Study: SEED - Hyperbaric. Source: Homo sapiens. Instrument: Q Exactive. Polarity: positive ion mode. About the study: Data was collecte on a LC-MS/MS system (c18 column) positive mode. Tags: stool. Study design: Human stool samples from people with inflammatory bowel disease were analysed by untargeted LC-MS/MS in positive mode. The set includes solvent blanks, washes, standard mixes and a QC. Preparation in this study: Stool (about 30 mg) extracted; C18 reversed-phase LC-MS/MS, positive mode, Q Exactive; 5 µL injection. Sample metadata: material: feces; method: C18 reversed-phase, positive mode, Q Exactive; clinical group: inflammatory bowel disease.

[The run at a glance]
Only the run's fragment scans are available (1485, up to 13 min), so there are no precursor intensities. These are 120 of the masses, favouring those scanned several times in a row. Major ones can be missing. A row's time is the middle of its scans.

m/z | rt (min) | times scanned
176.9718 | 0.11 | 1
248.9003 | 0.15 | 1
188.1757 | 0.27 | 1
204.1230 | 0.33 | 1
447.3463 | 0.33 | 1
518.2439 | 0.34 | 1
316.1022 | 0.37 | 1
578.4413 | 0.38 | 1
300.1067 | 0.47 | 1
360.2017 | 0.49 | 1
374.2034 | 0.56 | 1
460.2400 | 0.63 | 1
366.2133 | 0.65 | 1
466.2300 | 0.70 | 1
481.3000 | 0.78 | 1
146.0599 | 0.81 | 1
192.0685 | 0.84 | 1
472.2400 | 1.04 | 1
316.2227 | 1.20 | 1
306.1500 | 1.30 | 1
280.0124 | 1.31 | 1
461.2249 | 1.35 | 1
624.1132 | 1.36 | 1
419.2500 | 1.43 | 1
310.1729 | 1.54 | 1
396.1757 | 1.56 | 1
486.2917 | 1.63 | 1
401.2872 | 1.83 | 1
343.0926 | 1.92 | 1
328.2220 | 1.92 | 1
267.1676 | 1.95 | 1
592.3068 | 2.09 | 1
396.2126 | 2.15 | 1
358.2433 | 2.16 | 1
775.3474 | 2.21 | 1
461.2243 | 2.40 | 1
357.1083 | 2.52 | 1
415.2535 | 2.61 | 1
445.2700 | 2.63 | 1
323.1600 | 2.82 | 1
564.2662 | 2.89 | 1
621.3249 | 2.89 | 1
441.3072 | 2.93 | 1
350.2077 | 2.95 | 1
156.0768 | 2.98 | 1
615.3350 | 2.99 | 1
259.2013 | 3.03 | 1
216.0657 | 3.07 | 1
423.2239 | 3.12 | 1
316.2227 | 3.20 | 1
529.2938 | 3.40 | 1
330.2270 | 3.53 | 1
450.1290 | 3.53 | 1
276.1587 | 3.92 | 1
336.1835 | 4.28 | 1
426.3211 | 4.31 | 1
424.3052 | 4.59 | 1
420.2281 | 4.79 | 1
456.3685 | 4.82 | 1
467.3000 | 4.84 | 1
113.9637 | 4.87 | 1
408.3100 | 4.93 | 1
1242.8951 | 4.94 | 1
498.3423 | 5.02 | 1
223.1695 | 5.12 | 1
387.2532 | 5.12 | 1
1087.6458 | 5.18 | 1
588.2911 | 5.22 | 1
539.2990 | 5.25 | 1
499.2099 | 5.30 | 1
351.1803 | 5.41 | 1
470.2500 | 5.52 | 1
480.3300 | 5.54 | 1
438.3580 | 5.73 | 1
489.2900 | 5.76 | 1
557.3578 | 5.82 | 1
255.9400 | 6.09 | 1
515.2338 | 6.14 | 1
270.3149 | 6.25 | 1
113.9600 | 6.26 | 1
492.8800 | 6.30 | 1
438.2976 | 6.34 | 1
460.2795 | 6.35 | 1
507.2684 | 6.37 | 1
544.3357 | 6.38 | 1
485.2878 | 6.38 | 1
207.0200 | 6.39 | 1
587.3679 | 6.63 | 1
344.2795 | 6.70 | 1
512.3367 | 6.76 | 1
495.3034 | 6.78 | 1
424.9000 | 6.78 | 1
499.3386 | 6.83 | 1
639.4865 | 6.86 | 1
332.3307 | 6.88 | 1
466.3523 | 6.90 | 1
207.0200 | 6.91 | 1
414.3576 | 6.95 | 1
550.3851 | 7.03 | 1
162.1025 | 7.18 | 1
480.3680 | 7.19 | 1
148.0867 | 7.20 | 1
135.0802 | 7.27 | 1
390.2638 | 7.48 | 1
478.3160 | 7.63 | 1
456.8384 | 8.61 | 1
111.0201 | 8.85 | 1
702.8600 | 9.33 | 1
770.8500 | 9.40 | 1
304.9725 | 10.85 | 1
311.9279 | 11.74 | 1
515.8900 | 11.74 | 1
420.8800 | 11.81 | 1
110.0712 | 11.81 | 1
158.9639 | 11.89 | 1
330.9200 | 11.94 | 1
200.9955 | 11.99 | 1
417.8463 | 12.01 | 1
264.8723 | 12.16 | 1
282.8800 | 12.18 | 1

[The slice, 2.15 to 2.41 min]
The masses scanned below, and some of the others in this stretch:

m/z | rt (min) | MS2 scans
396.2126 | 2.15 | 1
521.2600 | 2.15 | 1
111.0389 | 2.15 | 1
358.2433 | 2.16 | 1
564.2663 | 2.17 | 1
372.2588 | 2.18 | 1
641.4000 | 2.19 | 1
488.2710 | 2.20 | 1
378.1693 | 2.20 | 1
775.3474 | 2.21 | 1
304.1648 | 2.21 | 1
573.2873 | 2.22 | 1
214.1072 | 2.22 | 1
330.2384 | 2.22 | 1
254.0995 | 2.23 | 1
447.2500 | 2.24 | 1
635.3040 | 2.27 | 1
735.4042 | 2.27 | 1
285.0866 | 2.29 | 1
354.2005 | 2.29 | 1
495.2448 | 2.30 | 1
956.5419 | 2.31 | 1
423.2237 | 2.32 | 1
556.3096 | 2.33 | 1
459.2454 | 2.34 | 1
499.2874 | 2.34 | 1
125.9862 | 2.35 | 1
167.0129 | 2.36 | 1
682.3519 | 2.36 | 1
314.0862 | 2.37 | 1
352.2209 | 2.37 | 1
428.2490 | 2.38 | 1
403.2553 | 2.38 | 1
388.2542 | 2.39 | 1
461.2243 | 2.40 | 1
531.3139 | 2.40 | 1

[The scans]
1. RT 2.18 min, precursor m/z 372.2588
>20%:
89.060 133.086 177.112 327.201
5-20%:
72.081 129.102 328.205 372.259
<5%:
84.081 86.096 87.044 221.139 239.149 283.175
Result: Likely formula C16H34O8 ([M+NH4]+, ion C16H38NO8+). Confidence 0.87. Class: Organooxygen compounds.
Peak assignments:
  m/z 89.060 C4H9O2+
  m/z 133.086 C6H13O3+
  m/z 177.112 C8H17O4+
  m/z 327.201 C14H31O8+ loss of C2H7N
  m/z 372.259 C16H38NO8+ (precursor)

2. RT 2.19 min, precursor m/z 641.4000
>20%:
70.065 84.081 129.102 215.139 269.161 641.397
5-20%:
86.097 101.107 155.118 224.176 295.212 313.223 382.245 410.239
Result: Likely formula C29H52N8O8 ([M+H]+, ion C29H53N8O8+). Confidence 0.99. Class: Carboxylic acids and derivatives.
Peak assignments:
  m/z 70.065 C4H8N+
  m/z 84.081 C5H10N+
  m/z 86.097 C5H12N+
  m/z 101.107 C5H13N2+
  m/z 129.102 C6H13N2O+
  m/z 155.118 C8H15N2O+
  m/z 215.139 C10H19N2O3+
  m/z 224.176 C12H22N3O+
  m/z 313.223 C15H29N4O3+
  m/z 410.239 C19H32N5O5+
  m/z 641.397 C29H53N8O8+ (precursor)

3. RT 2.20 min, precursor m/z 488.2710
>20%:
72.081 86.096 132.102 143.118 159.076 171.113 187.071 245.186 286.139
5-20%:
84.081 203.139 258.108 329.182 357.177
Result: Likely formula C21H37N5O8 ([M+H]+, ion C21H38N5O8+). Confidence 0.97.
Peak assignments:
  m/z 72.081 C4H10N+
  m/z 84.081 C5H10N+
  m/z 86.096 C5H12N+
  m/z 132.102 C6H14NO2+
  m/z 143.118 C7H15N2O+
  m/z 159.076 C6H11N2O3+
  m/z 171.113 C8H15N2O2+
  m/z 187.071 C7H11N2O4+
  m/z 203.139 C9H19N2O3+
  m/z 245.186 C12H25N2O3+
  m/z 258.108 C10H16N3O5+
  m/z 286.139 C12H20N3O5+
  m/z 329.182 C14H25N4O5+
  m/z 357.177 C15H25N4O6+

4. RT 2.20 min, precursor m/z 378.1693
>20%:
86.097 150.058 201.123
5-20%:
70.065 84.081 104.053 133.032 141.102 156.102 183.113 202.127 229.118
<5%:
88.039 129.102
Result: Tentatively Asp-Leu-Met, CSCCC(NC(=O)C(CC(C)C)NC(=O)C(N)CC(=O)O)C(=O)O or a related isomer (C15H27N3O6S, [M+H]+). Confidence 0.52.
Chance of each structure for C15H27N3O6S [M+H]+:
  Asp-Leu-Met, CSCCC(NC(=O)C(CC(C)C)NC(=O)C(N)CC(=O)O)C(=O)O, p=0.18
  Asp-Ile-Met, CCC(C)C(NC(=O)C(N)CC(=O)O)C(=O)NC(CCSC)C(=O)O, p=0.05
  not listed, p=0.77
Peak assignments:
  m/z 70.065 C4H8N+
  m/z 84.081 C5H10N+
  m/z 86.097 C5H12N+
  m/z 88.039 C3H6NO2+
  m/z 104.053 C4H10NS+
  m/z 129.102 C6H13N2O+
  m/z 133.032 C5H9O2S+
  m/z 141.102 C7H13N2O+
  m/z 150.058 C5H12NO2S+
  m/z 156.102 C8H14NO2+
  m/z 183.113 C9H15N2O2+
  m/z 201.123 C9H17N2O3+
  m/z 229.118 C10H17N2O4+

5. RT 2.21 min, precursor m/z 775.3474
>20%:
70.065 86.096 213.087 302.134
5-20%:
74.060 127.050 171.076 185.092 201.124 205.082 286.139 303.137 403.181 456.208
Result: Likely formula C31H50N8O15 ([M+H]+, ion C31H51N8O15+). Confidence 0.80.
Peak assignments:
  m/z 70.065 C4H8N+
  m/z 74.060 C3H8NO+
  m/z 86.096 C5H12N+
  m/z 127.050 C5H7N2O2+
  m/z 171.076 C7H11N2O3+
  m/z 185.092 C8H13N2O3+
  m/z 201.124 C9H17N2O3+
  m/z 205.082 C7H13N2O5+
  m/z 213.087 C9H13N2O4+
  m/z 286.139 C12H20N3O5+
  m/z 302.134 C12H20N3O6+

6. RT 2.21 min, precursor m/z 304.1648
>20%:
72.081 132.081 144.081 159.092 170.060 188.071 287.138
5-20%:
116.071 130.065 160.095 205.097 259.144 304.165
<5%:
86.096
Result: [M+H]+ of C16H21N3O3; probably Val-trp, CC(C)C(N)C(=O)NC(Cc1c[nH]c2ccccc12)C(=O)O or a near isomer. Confidence 0.74. Class: Carboxylic acids and derivatives.
Peak assignments:
  m/z 72.081 C4H10N+
  m/z 86.096 C5H12N+
  m/z 116.071 C5H10NO2+
  m/z 130.065 C9H8N+
  m/z 132.081 C9H10N+
  m/z 144.081 C10H10N+
  m/z 159.092 C10H11N2+
  m/z 170.060 C11H8NO+
  m/z 188.071 C11H10NO2+
  m/z 205.097 C11H13N2O2+ loss of C5H9NO
  m/z 259.144 C15H19N2O2+ loss of CH3NO
  m/z 287.138 C16H19N2O3+ loss of NH3
  m/z 304.165 C16H22N3O3+ (precursor)

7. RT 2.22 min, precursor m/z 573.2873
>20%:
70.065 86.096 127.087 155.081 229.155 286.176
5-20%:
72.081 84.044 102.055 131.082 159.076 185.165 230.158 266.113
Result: Small ions: 159.076 C6H11N2O3+, 155.081 C7H11N2O2+, 131.082 C5H11N2O2+, 127.087 C6H11N2O+, 102.055 C4H8NO2+, 86.096 C5H12N+, 84.044 C4H6NO+, 72.081 C4H10N+, 70.065 C4H8N+. Possible markers: 86.096 (leucine or isoleucine immonium), 70.065 (proline immonium). Tentative formulas, best first: C24H41N6O10+ 0.18. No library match.

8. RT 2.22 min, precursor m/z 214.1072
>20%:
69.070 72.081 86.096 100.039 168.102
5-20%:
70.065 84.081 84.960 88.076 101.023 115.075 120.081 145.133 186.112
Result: Likely formula C10H15NO4 ([M+H]+, ion C10H16NO4+). Confidence 0.82. Class: Carboxylic acids and derivatives.
Chance of each structure:
  2-(2,5-dihydroxypyrrol-1-yl)-3-methylpentanoic acid, CCC(C)C(C(=O)O)n1c(O)ccc1O as [M+H]+, p=0.09
  2-(3-carboxypropanoylamino)-3-methylpentanoic acid, CCC(C)C(NC(=O)CCC(=O)O)C(=O)O as [M+H-H2O]+, p=0.06
  not listed, p=0.85
Peak assignments:
  m/z 69.070 C5H9+
  m/z 70.065 C4H8N+
  m/z 72.081 C4H10N+
  m/z 84.081 C5H10N+
  m/z 86.096 C5H12N+
  m/z 88.076 C4H10NO+
  m/z 100.039 C4H6NO2+
  m/z 101.023 C4H5O3+
  m/z 115.075 C6H11O2+ loss of C4H5NO2
  m/z 120.081 C8H10N+ loss of C2H6O4
  m/z 168.102 C9H14NO2+ loss of CH2O2
  m/z 186.112 C9H16NO3+ loss of CO

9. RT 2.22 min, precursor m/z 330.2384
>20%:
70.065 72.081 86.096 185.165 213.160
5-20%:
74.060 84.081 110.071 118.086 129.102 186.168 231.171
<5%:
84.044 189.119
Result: Likely formula C16H31N3O4 ([M+H]+, ion C16H32N3O4+). Confidence 0.98.
Chance of each structure for C16H31N3O4 [M+H]+:
  Leu-Val-Val, CC(C)CC(N)C(=O)NC(C(=O)NC(C(=O)O)C(C)C)C(C)C, p=0.11
  Ile-Val-Val, CCC(C)C(N)C(=O)NC(C(=O)NC(C(=O)O)C(C)C)C(C)C, p=0.05
  Val-Ile-Val, CCC(C)C(NC(=O)C(N)C(C)C)C(=O)NC(C(=O)O)C(C)C, p=0.05
  Val-Leu-Val, CC(C)CC(NC(=O)C(N)C(C)C)C(=O)NC(C(=O)O)C(C)C, p=0.03
  not listed, p=0.76
Peak assignments:
  m/z 70.065 C4H8N+
  m/z 72.081 C4H10N+
  m/z 74.060 C3H8NO+
  m/z 84.044 C4H6NO+
  m/z 84.081 C5H10N+
  m/z 86.096 C5H12N+
  m/z 110.071 C5H8N3+
  m/z 118.086 C5H12NO2+
  m/z 129.102 C6H13N2O+
  m/z 185.165 C10H21N2O+
  m/z 213.160 C11H21N2O2+
  m/z 231.171 C11H23N2O3+ loss of C5H9NO

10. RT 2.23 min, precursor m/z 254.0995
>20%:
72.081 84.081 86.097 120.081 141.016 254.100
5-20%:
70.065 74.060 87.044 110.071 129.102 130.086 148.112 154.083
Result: Composition C10H17NNaO5+; not identified further. This ion alone may not settle the call. Confidence 0.92.
Peak assignments:
  m/z 70.065 C4H8N+
  m/z 72.081 C4H10N+
  m/z 74.060 C3H8NO+
  m/z 84.081 C5H10N+
  m/z 86.097 C5H12N+
  m/z 87.044 C4H7O2+
  m/z 120.081 C8H10N+
  m/z 130.086 C6H12NO2+
  m/z 141.016 C4H6NaO4+
  m/z 154.083 C6H13NNaO2+
  m/z 254.100 C10H17NNaO5+ (precursor)

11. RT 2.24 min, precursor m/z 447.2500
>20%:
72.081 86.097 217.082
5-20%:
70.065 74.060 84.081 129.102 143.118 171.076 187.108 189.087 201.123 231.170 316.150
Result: Small ions: 171.076 C7H11N2O3+, 143.118 C7H15N2O+, 86.097 C5H12N+, 84.081 C5H10N+, 74.060 C3H8NO+, 72.081 C4H10N+, 70.065 C4H8N+. Possible markers: 86.097 (leucine or isoleucine immonium), 70.065 (proline immonium). Tentative formulas, best first: C24H35N2O6+ 0.16. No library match.

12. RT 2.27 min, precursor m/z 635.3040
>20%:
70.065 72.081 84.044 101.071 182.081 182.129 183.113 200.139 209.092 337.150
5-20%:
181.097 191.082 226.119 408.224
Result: Tentatively CC(C)C(NC(=O)C(CCC(N)=O)NC(=O)C1CCCN1C(=O)C(N)CCC(=O)O)C(=O)NC(Cc1ccc(O)cc1)C(=O)O or a related isomer (C29H42N6O10, [M+H]+). Confidence 0.50.
Chance of each structure for C29H42N6O10 [M+H]+:
  CC(C)C(NC(=O)C(CCC(N)=O)NC(=O)C1CCCN1C(=O)C(N)CCC(=O)O)C(=O)NC(Cc1ccc(O)cc1)C(=O)O, p=0.16
  not listed, p=0.84
Peak assignments:
  m/z 70.065 C4H8N+
  m/z 72.081 C4H10N+
  m/z 84.044 C4H6NO+
  m/z 101.071 C4H9N2O+
  m/z 181.097 C9H13N2O2+
  m/z 182.081 C9H12NO3+
  m/z 182.129 C9H16N3O+
  m/z 183.113 C9H15N2O2+
  m/z 191.082 C10H11N2O2+
  m/z 200.139 C9H18N3O2+
  m/z 209.092 C10H13N2O3+
  m/z 226.119 C10H16N3O3+

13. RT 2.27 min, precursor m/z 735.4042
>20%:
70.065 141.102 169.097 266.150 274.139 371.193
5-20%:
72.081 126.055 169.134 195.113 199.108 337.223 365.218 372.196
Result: Best ion formula, uncertain: C34H55N8O10+. Confidence 0.78. Class: Polypeptides.
Peak assignments:
  m/z 70.065 C4H8N+
  m/z 72.081 C4H10N+
  m/z 126.055 C6H8NO2+
  m/z 141.102 C7H13N2O+
  m/z 169.097 C8H13N2O2+
  m/z 169.134 C9H17N2O+
  m/z 195.113 C10H15N2O2+
  m/z 199.108 C9H15N2O3+
  m/z 266.150 C13H20N3O3+
  m/z 274.139 C11H20N3O5+

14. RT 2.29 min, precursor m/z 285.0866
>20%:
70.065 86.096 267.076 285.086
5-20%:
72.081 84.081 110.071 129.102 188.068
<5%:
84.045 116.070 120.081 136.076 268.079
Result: Best ion formula, uncertain: C15H13N2O4+. This scan alone may not settle the call.

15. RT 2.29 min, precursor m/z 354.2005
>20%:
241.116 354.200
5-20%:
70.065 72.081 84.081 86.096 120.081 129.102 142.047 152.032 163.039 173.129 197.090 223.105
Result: Likely formula C15H29N3O5 ([M+Na]+, ion C15H29N3NaO5+). Confidence 0.89.
Chance of each structure for C15H29N3O5 [M+Na]+:
  Val-Thr-Ile, CCC(C)C(NC(=O)C(NC(=O)C(N)C(C)C)C(C)O)C(=O)O, p=0.11
  Val-Thr-Leu, CC(C)CC(NC(=O)C(NC(=O)C(N)C(C)C)C(C)O)C(=O)O, p=0.03
  not listed, p=0.86
Peak assignments:
  m/z 70.065 C4H8N+
  m/z 72.081 C4H10N+
  m/z 84.081 C5H10N+
  m/z 86.096 C5H12N+
  m/z 120.081 C8H10N+
  m/z 129.102 C6H13N2O+
  m/z 142.047 C4H9NNaO3+
  m/z 152.032 C5H7NNaO3+
  m/z 163.039 C9H7O3+
  m/z 173.129 C8H17N2O2+
  m/z 197.090 C7H14N2NaO3+
  m/z 223.105 C9H16N2NaO3+
  m/z 241.116 C9H18N2NaO4+
  m/z 354.200 C15H29N3NaO5+ (precursor)

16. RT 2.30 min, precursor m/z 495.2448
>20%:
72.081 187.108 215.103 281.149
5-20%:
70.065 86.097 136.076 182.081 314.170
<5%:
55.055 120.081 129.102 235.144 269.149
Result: Likely formula C23H34N4O8 ([M+H]+, ion C23H35N4O8+). Confidence 0.99.
Chance of each structure for C23H34N4O8 [M+H]+:
  CC(C)C(NC(=O)C(N)CC(=O)O)C(=O)NC(C(=O)NC(Cc1ccc(O)cc1)C(=O)O)C(C)C (in silico), p=0.09
  CCCC(NC(=O)C(N)CC(=O)O)C(=O)NC(C(=O)NC(Cc1ccc(O)cc1)C(=O)O)C(C)C, p=0.04
  not listed, p=0.87
Peak assignments:
  m/z 55.055 C4H7+
  m/z 70.065 C4H8N+
  m/z 72.081 C4H10N+
  m/z 86.097 C5H12N+
  m/z 120.081 C8H10N+
  m/z 129.102 C6H13N2O+
  m/z 136.076 C8H10NO+
  m/z 182.081 C9H12NO3+
  m/z 187.108 C8H15N2O3+
  m/z 215.103 C9H15N2O4+
  m/z 235.144 C13H19N2O2+
  m/z 269.149 C13H21N2O4+
  m/z 281.149 C14H21N2O4+
  m/z 314.170 C14H24N3O5+

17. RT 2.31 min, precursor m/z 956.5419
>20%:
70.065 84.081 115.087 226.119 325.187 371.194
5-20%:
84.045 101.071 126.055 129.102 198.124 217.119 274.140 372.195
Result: Small ions: 129.102 C6H13N2O+, 126.055 C6H8NO2+, 115.087 C5H11N2O+, 101.071 C4H9N2O+, 84.081 C5H10N+, 84.045 C4H6NO+, 70.065 C4H8N+. Possible markers: 84.081 (lysine or pipecolate immonium), 70.065 (proline immonium). No confident formula. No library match.

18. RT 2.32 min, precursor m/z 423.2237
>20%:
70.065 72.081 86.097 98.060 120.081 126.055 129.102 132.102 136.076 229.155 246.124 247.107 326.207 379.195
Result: Likely formula C20H30N4O6 ([M+H]+, ion C20H31N4O6+). Confidence 0.98.
Peak assignments:
  m/z 70.065 C4H8N+
  m/z 72.081 C4H10N+
  m/z 86.097 C5H12N+
  m/z 98.060 C5H8NO+
  m/z 120.081 C8H10N+
  m/z 126.055 C6H8NO2+
  m/z 129.102 C6H13N2O+
  m/z 132.102 C6H14NO2+
  m/z 136.076 C8H10NO+
  m/z 229.155 C11H21N2O3+
  m/z 246.124 C13H16N3O2+
  m/z 247.107 C13H15N2O3+
  m/z 326.207 C16H28N3O4+ loss of C4H3NO2

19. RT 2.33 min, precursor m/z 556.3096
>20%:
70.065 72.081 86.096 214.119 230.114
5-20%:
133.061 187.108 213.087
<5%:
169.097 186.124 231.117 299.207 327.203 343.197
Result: Likely formula C24H41N7O8 ([M+H]+, ion C24H42N7O8+). Confidence 0.98. Class: Polypeptides.
Peak assignments:
  m/z 70.065 C4H8N+
  m/z 72.081 C4H10N+
  m/z 86.096 C5H12N+
  m/z 133.061 C4H9N2O3+
  m/z 187.108 C8H15N2O3+
  m/z 213.087 C9H13N2O4+
  m/z 214.119 C9H16N3O3+
  m/z 230.114 C9H16N3O4+
  m/z 343.197 C15H27N4O5+

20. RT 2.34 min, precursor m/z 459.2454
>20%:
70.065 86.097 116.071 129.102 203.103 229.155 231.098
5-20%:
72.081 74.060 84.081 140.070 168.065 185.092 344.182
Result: Likely formula C20H34N4O8 ([M+H]+, ion C20H35N4O8+). Confidence 0.95.
Chance of each structure for C20H34N4O8 [M+H]+:
  CCC(C)C(NC(=O)C(CCC(=O)O)NC(=O)C(N)C(C)O)C(=O)N1CCCC1C(=O)O (in silico), p=0.06
  CC(C)CC(NC(=O)C(CCC(=O)O)NC(=O)C(N)C(C)O)C(=O)N1CCCC1C(=O)O (in silico), p=0.06
  not listed, p=0.88
Peak assignments:
  m/z 70.065 C4H8N+
  m/z 72.081 C4H10N+
  m/z 74.060 C3H8NO+
  m/z 84.081 C5H10N+
  m/z 86.097 C5H12N+
  m/z 116.071 C5H10NO2+
  m/z 129.102 C6H13N2O+
  m/z 140.070 C7H10NO2+
  m/z 168.065 C8H10NO3+
  m/z 185.092 C8H13N2O3+
  m/z 203.103 C8H15N2O4+
  m/z 229.155 C11H21N2O3+
  m/z 231.098 C9H15N2O5+
  m/z 344.182 C15H26N3O6+

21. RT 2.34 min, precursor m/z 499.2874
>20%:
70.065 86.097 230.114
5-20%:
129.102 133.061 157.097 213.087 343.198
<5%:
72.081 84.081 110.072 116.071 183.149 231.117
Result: Likely formula C22H38N6O7 ([M+H]+, ion C22H39N6O7+). Confidence 1.00.
Peak assignments:
  m/z 70.065 C4H8N+
  m/z 72.081 C4H10N+
  m/z 86.097 C5H12N+
  m/z 129.102 C6H13N2O+
  m/z 133.061 C4H9N2O3+
  m/z 157.097 C7H13N2O2+
  m/z 213.087 C9H13N2O4+
  m/z 230.114 C9H16N3O4+
  m/z 343.198 C15H27N4O5+

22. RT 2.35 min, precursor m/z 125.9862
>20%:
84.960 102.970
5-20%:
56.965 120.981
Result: Likely calcium adduct ion: CaC3H4NO2+. Confidence 0.65.

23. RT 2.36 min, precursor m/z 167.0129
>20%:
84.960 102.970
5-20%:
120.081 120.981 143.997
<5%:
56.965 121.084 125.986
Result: Likely calcium adduct ion: CaC5H7N2O2+. Confidence 0.86.

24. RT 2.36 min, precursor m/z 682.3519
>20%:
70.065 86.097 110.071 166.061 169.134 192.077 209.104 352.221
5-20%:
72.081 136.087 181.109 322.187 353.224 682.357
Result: Small ions: 169.134 C9H17N2O+, 136.087 C7H10N3+, 110.071 C5H8N3+, 86.097 C5H12N+, 72.081 C4H10N+, 70.065 C4H8N+. Possible markers: 110.071 (histidine immonium), 86.097 (leucine or isoleucine immonium), 70.065 (proline immonium). No confident formula. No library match.

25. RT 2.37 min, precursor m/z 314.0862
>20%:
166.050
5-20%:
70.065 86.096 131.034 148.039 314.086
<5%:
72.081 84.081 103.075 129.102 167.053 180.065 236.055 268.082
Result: Tentatively CC(O)(CC(Nc1cc(C(=O)O)ccc1O)C(=O)O)C(=O)O or a related isomer (C13H15NO8, [M+H]+). Confidence 0.61. Class: Carboxylic acids and derivatives.
Chance of each structure for C13H15NO8 [M+H]+:
  CC(O)(CC(Nc1cc(C(=O)O)ccc1O)C(=O)O)C(=O)O, p=0.31
  not listed, p=0.69
Peak assignments:
  m/z 70.065 C4H8N+
  m/z 86.096 C5H12N+
  m/z 131.034 C5H7O4+
  m/z 148.039 C8H6NO2+
  m/z 166.050 C8H8NO3+
  m/z 180.065 C9H10NO3+
  m/z 314.086 C13H16NO8+ (precursor)

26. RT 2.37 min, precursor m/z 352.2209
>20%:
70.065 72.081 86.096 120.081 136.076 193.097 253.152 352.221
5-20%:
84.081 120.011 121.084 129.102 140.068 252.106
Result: Likely formula C16H31N3O4 ([M+Na]+, ion C16H31N3NaO4+). Confidence 0.84.
Peak assignments:
  m/z 70.065 C4H8N+
  m/z 72.081 C4H10N+
  m/z 84.081 C5H10N+
  m/z 86.096 C5H12N+
  m/z 120.081 C8H10N+
  m/z 129.102 C6H13N2O+
  m/z 136.076 C8H10NO+
  m/z 140.068 C5H11NNaO2+
  m/z 193.097 C10H13N2O2+
  m/z 253.152 C11H22N2NaO3+ loss of C5H9NO
  m/z 352.221 C16H31N3NaO4+ (precursor)

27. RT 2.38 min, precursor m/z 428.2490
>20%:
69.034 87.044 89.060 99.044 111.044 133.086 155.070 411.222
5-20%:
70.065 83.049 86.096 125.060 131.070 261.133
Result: Likely formula C18H34O10 ([M+NH4]+, ion C18H38NO10+). Confidence 0.97.
Peak assignments:
  m/z 69.034 C4H5O+
  m/z 83.049 C5H7O+
  m/z 87.044 C4H7O2+
  m/z 89.060 C4H9O2+
  m/z 99.044 C5H7O2+
  m/z 111.044 C6H7O2+
  m/z 125.060 C7H9O2+
  m/z 131.070 C6H11O3+
  m/z 133.086 C6H13O3+
  m/z 155.070 C8H11O3+
  m/z 411.222 C18H35O10+ loss of NH3

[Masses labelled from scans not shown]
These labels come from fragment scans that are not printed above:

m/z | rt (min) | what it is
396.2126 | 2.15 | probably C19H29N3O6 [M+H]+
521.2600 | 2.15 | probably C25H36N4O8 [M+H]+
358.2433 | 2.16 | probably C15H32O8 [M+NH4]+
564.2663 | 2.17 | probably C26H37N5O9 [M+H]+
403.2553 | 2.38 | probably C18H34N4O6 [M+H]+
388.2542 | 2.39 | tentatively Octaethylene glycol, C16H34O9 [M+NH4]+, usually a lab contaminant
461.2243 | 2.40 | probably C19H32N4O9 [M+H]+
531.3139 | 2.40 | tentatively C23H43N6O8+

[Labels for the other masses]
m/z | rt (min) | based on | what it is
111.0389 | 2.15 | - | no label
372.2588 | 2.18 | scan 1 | probably C16H34O8 [M+NH4]+, in a PEG-type series, so probably a contaminant
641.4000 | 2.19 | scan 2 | probably C29H52N8O8 [M+H]+
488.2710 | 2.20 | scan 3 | probably C21H37N5O8 [M+H]+
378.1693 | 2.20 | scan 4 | tentatively Asp-Leu-Met or an isomer, C15H27N3O6S [M+H]+
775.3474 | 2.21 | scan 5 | probably C31H50N8O15 [M+H]+
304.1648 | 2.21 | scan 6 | likely Val-trp or an isomer, C16H21N3O3 [M+H]+
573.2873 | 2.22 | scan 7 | no label
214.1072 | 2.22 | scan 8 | probably C10H15NO4 [M+H]+
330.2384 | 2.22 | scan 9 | probably C16H31N3O4 [M+H]+
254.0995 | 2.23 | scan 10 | probably C10H17NNaO5+
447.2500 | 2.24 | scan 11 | no label
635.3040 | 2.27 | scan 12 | tentatively CC(C)C(NC(=O)C(CCC(N)=O)NC(=O)C1CCCN1C(=O)C(N)CCC(=O)O)C(=O)NC(Cc1ccc(O)cc1)C(=O)O or an isomer, C29H42N6O10 [M+H]+
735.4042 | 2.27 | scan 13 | tentatively C34H55N8O10+
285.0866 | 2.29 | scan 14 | tentatively C15H13N2O4+
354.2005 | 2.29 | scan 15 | probably C15H29N3O5 [M+Na]+
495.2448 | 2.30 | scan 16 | probably C23H34N4O8 [M+H]+
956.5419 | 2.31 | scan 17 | no label
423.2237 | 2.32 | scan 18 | probably C20H30N4O6 [M+H]+
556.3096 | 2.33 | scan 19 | probably C24H41N7O8 [M+H]+
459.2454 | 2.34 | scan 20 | probably C20H34N4O8 [M+H]+
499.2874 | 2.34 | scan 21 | probably C22H38N6O7 [M+H]+
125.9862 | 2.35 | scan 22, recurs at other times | probably a calcium adduct ion (perhaps background, or a peak's tail)
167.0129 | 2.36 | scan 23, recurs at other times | probably a calcium adduct ion (perhaps background, or a peak's tail)
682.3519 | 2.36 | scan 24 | no label
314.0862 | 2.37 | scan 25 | tentatively CC(O)(CC(Nc1cc(C(=O)O)ccc1O)C(=O)O)C(=O)O or an isomer, C13H15NO8 [M+H]+
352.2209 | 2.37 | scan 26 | probably C16H31N3O4 [M+Na]+
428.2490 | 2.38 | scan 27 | probably C18H34O10 [M+NH4]+